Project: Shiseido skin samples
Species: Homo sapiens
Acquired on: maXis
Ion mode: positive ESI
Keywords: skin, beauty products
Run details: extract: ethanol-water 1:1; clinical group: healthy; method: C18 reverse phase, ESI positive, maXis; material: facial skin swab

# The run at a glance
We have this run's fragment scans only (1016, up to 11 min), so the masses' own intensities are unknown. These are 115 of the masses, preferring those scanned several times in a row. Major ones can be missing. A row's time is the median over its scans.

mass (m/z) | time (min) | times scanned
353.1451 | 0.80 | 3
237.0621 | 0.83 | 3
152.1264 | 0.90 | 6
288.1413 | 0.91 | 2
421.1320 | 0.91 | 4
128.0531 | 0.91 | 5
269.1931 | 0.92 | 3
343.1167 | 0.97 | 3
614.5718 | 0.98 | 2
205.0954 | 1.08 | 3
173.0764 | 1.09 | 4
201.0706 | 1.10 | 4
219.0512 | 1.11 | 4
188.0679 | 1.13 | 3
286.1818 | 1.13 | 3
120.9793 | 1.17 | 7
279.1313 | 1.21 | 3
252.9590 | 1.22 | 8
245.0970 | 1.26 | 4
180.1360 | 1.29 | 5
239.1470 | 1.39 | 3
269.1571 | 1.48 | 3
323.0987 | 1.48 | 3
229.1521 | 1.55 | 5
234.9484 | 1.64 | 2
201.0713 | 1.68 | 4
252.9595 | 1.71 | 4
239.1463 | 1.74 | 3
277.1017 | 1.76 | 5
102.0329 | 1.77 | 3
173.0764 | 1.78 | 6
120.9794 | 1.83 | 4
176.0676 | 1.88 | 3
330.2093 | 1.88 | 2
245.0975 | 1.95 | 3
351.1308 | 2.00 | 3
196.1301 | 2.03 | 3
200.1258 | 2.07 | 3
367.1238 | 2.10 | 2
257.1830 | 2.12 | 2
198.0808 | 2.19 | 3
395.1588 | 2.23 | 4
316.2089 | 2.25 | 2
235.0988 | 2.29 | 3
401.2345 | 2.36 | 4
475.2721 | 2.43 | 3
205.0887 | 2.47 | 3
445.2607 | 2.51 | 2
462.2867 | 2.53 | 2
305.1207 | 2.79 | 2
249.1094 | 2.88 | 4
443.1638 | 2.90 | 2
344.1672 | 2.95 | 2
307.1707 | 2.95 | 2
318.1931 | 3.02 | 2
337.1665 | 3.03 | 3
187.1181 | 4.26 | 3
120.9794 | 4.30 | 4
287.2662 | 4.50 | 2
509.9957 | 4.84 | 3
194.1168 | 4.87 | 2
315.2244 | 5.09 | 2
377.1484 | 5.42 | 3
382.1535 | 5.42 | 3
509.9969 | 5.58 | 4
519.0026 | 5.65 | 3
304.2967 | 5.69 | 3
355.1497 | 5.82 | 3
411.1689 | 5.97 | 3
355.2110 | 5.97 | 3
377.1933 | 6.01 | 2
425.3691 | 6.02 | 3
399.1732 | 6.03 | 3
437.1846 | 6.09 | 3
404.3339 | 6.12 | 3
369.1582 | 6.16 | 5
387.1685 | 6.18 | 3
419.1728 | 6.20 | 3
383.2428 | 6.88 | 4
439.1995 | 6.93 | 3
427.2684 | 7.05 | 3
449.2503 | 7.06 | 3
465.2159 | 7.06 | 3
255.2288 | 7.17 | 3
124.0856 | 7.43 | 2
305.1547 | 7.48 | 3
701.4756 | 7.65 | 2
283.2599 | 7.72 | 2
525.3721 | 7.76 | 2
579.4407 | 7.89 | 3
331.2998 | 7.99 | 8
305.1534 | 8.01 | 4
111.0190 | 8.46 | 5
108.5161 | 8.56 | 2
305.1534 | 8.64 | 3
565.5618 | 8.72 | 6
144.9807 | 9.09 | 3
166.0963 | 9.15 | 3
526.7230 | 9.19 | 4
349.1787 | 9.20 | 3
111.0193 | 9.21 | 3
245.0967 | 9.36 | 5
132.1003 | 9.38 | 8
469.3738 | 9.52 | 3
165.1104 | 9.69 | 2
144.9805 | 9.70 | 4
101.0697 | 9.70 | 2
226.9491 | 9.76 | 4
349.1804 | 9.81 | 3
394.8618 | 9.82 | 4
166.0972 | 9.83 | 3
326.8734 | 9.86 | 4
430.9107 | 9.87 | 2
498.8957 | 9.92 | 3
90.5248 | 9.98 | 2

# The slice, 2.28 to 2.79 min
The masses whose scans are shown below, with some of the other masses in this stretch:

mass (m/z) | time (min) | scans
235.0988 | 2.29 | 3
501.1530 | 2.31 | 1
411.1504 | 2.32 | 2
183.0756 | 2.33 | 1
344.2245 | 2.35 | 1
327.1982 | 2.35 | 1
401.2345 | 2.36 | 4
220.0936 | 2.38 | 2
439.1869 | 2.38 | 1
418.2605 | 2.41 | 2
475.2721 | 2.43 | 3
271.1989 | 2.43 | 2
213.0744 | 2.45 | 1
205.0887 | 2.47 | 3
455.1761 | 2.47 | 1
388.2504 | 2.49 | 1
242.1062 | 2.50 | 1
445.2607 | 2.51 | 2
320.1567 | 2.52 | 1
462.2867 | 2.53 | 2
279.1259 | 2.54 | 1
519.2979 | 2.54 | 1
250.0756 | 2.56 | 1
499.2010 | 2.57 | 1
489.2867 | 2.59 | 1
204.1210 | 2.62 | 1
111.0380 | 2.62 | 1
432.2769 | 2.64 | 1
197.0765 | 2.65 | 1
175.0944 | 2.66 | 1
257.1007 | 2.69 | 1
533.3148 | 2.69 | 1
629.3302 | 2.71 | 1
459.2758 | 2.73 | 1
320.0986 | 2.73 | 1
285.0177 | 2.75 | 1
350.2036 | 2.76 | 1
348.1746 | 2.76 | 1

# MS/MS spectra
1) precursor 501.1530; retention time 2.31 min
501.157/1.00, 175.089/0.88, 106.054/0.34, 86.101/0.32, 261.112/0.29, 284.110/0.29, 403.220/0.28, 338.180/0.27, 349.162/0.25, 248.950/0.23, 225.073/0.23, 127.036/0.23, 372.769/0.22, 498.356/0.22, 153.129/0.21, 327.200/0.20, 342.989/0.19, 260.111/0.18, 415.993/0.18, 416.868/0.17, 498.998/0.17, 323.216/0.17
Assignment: Ion formula probably C20H30NaO13+. Another ion of the same compound would help confirm this. Some main peaks are unassigned, so the spectrum may be mixed.

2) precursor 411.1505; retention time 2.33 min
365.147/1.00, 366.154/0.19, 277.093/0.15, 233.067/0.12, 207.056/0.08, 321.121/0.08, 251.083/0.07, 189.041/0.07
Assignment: Losses from the precursor: CH2O2 to 365.147. Ranked ion formulas (unconfirmed): C17H23N4O8+ 0.12.

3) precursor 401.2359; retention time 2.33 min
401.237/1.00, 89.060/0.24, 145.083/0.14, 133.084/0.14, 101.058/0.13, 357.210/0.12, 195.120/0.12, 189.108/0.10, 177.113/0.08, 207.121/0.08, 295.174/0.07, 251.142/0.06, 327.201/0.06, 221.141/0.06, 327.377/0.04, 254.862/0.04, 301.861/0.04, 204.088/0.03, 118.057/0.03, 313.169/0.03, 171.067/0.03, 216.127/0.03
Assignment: Fragments: 357.210 C15H33O9+, 177.113 C8H17O4+, 89.060 C4H9O2+. Likely formula C17H36O10 ([M+H]+, ion C17H37O10+).

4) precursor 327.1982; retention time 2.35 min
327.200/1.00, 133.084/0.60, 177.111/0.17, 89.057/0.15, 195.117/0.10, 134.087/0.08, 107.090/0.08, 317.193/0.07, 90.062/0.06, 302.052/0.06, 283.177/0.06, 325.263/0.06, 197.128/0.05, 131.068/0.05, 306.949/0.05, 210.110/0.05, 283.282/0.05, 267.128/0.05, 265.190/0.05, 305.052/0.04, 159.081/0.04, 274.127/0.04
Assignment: [M+H]+ of C14H30O8, probably heptaethylene glycol, OCCOCCOCCOCCOCCOCCOCCO. This scan alone may not settle the call.
Chance of each structure for C14H30O8 [M+H]+: heptaethylene glycol, OCCOCCOCCOCCOCCOCCOCCO, p=0.78; other, p=0.22

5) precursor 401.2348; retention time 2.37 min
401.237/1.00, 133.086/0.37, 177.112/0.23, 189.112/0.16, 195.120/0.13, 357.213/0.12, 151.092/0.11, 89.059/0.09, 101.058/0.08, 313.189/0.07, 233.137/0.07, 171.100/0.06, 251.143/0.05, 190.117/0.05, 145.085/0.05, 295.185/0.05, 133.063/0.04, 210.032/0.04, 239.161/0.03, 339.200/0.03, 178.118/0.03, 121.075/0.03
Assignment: Assigned ions: 177.112 C8H17O4+, 133.086 C6H13O3+. Likely formula C17H36O10 ([M+H]+, ion C17H37O10+).

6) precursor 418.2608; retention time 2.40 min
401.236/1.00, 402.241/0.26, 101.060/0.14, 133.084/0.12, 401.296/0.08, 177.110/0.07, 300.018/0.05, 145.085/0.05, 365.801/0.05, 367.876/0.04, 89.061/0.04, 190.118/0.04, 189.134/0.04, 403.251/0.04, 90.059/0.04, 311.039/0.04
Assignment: Comes out with scan 3, and together they fit one molecule, C17H36O10, as [M+H]+ there and [M+NH4]+ here. So this ion is probably C17H40NO10+.

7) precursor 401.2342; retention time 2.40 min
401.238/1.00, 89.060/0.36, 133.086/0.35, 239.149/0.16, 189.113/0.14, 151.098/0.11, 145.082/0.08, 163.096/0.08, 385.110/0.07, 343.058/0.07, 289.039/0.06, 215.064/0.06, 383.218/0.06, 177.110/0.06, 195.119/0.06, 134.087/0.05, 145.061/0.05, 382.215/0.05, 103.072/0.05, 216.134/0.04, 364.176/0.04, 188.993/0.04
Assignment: Likely formula C17H36O10 ([M+H]+, ion C17H37O10+). This scan alone may not settle the call.
Chance of each structure for C17H36O10 [M+H]+: OCCOCCOCCOCC(CO)(COCCO)COCCOCCO, p=0.27; OCCOCCOCC(COCCO)(COCCO)COCCOCCO, p=0.19; COC(O)COCCOCCOCCOCCOCCOCCOCCO, p=0.05; other, p=0.49

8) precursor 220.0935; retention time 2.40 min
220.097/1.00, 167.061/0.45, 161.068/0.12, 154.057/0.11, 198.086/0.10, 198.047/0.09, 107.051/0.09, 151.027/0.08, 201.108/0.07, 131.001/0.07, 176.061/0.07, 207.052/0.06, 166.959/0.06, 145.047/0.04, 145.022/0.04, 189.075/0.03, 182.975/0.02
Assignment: Ion formula probably C10H15NNaO3+. Another ion of the same compound would help confirm this.

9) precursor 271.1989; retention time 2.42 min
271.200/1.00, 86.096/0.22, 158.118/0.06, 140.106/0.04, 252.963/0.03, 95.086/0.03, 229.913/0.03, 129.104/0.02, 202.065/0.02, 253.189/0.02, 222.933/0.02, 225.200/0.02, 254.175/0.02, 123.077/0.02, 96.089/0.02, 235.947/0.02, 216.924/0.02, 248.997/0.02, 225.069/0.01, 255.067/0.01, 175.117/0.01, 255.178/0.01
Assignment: Fragment formulas: 158.118 C8H16NO2+, 140.106 C8H14NO+, 86.096 C5H12N+. Likely formula C14H26N2O3 ([M+H]+, ion C14H27N2O3+).

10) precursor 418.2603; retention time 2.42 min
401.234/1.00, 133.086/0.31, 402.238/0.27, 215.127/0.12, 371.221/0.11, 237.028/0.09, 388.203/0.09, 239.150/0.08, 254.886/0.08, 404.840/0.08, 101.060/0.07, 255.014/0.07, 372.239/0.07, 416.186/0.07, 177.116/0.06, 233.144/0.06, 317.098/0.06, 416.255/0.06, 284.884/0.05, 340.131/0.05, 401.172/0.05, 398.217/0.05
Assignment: Comes out with scan 3, and together they fit one molecule, C17H36O10, as [M+H]+ there and [M+NH4]+ here. That would make the ion C17H40NO10+.

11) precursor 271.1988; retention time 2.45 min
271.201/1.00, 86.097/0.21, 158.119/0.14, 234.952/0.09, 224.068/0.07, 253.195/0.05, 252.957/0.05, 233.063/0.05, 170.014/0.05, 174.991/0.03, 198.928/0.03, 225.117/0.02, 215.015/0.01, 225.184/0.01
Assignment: The ion is C14H27N2O3+. This scan alone may not settle the call.

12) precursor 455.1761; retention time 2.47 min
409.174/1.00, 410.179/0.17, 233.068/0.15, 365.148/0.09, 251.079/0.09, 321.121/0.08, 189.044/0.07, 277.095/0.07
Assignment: Losses from the precursor: CH2O2 to 409.174. Ranked ion formulas (unconfirmed): C23H27N4O4S+ 0.14.

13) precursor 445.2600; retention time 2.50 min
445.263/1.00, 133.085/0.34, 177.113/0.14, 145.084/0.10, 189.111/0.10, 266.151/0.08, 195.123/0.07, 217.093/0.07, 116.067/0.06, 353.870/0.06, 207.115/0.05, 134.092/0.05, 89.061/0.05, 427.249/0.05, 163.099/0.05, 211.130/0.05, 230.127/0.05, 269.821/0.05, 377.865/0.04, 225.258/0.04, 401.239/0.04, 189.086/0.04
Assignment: Losses from the precursor: H2O to 427.249. Ion formula probably C19H41O11+. This scan alone may not settle the call.
Chance of each structure for C19H40O11 [M+H]+: OCCOCCOCCOCCOCCOCCOCCOCCOCCOCO, p=0.28; COC(O)COCCOCCOCCOCCOCCOCCOCCOCCO, p=0.05; OCCOCCOCCOCC(COCCOCCOCCO)OCCOCCO, p=0.04; other, p=0.63

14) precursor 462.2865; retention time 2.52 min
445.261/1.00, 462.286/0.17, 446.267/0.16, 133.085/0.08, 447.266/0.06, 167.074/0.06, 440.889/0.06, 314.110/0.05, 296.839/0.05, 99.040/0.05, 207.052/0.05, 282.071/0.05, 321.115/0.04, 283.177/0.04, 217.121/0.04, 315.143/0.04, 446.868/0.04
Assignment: Losses from the precursor: NH3 to 445.261. Likely formula C19H40O11 ([M+NH4]+, ion C19H44NO11+). This scan alone may not settle the call.

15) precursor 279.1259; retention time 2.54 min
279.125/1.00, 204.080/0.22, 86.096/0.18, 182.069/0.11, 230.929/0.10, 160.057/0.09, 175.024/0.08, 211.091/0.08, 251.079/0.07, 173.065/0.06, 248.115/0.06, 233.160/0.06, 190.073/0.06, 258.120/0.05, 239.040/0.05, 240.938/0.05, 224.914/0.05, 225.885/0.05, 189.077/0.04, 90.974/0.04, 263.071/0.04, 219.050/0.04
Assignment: By mass alone: 86.096 C5H12N+.

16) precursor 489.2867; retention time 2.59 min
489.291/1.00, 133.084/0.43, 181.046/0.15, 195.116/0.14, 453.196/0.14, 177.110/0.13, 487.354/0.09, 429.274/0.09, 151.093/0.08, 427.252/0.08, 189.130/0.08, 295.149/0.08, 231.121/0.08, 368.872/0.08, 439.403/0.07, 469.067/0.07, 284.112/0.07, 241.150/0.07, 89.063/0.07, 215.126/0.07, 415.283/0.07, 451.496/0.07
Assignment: Losses from the precursor: C2H2O3 to 415.283. Ion formula probably C21H45O12+. This scan alone may not settle the call.

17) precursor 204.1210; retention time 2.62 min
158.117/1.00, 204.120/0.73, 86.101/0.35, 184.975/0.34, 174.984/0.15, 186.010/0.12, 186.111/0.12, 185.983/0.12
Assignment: Losses from the precursor: H2O to 186.111, CH2O2 to 158.117.

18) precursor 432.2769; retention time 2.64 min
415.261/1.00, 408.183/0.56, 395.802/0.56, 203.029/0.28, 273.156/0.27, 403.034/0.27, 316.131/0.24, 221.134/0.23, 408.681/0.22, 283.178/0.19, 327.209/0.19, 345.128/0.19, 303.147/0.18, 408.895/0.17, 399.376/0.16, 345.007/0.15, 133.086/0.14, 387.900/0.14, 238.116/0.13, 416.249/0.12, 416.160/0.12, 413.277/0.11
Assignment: Ion formula probably C18H42NO10+. This scan alone may not settle the call. Some main peaks are unassigned, so the spectrum may be mixed.

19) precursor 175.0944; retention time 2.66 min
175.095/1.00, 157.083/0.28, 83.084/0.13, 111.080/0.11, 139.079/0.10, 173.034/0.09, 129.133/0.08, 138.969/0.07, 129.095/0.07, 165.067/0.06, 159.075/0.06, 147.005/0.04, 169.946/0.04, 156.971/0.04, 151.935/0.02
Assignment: Losses from the precursor: H2O to 157.083, CH2O2 + H2O to 111.080. Ion formula probably C8H15O4+. This scan alone may not settle the call.

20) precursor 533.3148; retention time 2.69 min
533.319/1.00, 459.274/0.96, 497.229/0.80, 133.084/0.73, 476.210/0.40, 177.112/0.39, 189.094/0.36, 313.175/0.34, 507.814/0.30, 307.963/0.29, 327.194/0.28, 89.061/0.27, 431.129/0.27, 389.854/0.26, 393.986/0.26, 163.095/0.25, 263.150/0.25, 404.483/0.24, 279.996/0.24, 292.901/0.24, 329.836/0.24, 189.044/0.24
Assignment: Ion formula probably C23H49O13+. This scan alone may not settle the call. Some main peaks are unassigned, so the spectrum may be mixed.

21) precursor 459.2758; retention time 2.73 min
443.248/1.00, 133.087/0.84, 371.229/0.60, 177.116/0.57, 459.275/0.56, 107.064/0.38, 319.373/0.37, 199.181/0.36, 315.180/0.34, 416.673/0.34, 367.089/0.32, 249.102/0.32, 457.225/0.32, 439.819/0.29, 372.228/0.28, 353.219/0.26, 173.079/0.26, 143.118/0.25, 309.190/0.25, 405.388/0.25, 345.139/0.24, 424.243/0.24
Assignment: The ion is C20H43O11+. This scan alone may not settle the call.

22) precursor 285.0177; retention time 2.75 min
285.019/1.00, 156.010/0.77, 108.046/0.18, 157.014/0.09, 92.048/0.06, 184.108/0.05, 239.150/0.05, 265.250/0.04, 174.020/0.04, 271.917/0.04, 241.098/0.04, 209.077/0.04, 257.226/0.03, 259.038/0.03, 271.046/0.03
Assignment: Fragment formulas: 108.046 C6H6NO+, 92.048 C6H6N+. [M+H]+ of C10H9ClN4O2S, probably Sulfachloropyridazine, Nc1ccc(S(=O)(=O)Nc2ccc(Cl)nn2)cc1. Class: Benzene and substituted derivatives.
Chance of each structure for C10H9ClN4O2S [M+H]+: Sulfachloropyridazine, Nc1ccc(S(=O)(=O)Nc2ccc(Cl)nn2)cc1, p=0.78; Sulfaclozine, Nc1ccc(S(=O)(=O)Nc2cncc(Cl)n2)cc1, p=0.05; other, p=0.17

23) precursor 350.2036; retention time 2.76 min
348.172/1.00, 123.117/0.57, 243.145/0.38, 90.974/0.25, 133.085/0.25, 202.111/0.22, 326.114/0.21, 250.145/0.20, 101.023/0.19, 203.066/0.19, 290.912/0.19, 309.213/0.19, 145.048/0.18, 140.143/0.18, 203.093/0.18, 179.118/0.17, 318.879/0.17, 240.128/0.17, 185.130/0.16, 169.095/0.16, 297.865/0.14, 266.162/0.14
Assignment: By mass alone: 140.143 C9H18N+.

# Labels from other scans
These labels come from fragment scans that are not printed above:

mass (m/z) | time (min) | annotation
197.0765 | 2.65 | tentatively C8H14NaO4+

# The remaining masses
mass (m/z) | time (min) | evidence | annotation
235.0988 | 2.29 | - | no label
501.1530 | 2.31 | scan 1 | tentatively C20H30NaO13+ (the spectrum may be mixed)
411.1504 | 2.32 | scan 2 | no label
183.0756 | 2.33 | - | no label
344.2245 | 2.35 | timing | probably [M+NH4]+ of the molecule that gives 327.1982 (likely heptaethylene glycol), usually a lab contaminant
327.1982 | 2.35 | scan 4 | likely heptaethylene glycol, C14H30O8 [M+H]+, usually a lab contaminant
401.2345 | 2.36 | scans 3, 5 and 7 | probably C17H36O10 [M+H]+
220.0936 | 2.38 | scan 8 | tentatively C10H15NNaO3+
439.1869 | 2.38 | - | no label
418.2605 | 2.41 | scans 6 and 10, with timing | probably [M+NH4]+ of the molecule that gives 401.2345 (C17H36O10)
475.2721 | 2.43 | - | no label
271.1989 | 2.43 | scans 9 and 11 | probably C14H26N2O3 [M+H]+
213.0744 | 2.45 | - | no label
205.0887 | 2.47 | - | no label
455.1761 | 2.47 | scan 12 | no label
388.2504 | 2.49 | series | probably an ethoxylated polymer, one of a series 44.026 Da apart in neutral mass
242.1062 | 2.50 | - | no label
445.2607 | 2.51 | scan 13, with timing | probably [M+H]+ of the molecule that gives 462.2867 (C19H40O11), in a PEG-type series, so probably a contaminant
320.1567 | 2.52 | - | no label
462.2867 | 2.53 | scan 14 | probably C19H40O11 [M+NH4]+, in a PEG-type series, so probably a contaminant
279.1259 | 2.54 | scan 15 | no label
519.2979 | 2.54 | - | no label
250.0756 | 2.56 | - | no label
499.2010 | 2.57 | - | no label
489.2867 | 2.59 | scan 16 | tentatively C21H45O12+
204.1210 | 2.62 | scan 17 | no label
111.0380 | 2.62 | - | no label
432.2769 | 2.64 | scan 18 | tentatively C18H42NO10+ (the spectrum may be mixed), in a PEG-type series, so probably a contaminant
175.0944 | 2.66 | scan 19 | tentatively C8H15O4+
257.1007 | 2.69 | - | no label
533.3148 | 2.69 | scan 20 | tentatively C23H49O13+ (the spectrum may be mixed)
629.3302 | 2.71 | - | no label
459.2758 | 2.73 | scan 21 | probably C20H43O11+
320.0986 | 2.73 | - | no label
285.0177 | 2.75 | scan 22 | likely Sulfachloropyridazine, C10H9ClN4O2S [M+H]+, often an added standard
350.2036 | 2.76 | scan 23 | no label
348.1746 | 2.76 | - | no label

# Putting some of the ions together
- At 2.35 min, 2 masses probably come from one molecule, likely heptaethylene glycol (C14H30O8), usually a lab contaminant: 327.1982 [M+H]+ and 344.2245 [M+NH4]+.
- At 2.36 min, 2 masses probably come from one molecule, C17H36O10: 401.2345 [M+H]+ and 418.2605 [M+NH4]+.
- At 2.53 min, 2 masses probably come from one molecule, C19H40O11, in a PEG-type series, so probably a contaminant: 462.2867 [M+NH4]+ and 445.2607 [M+H]+.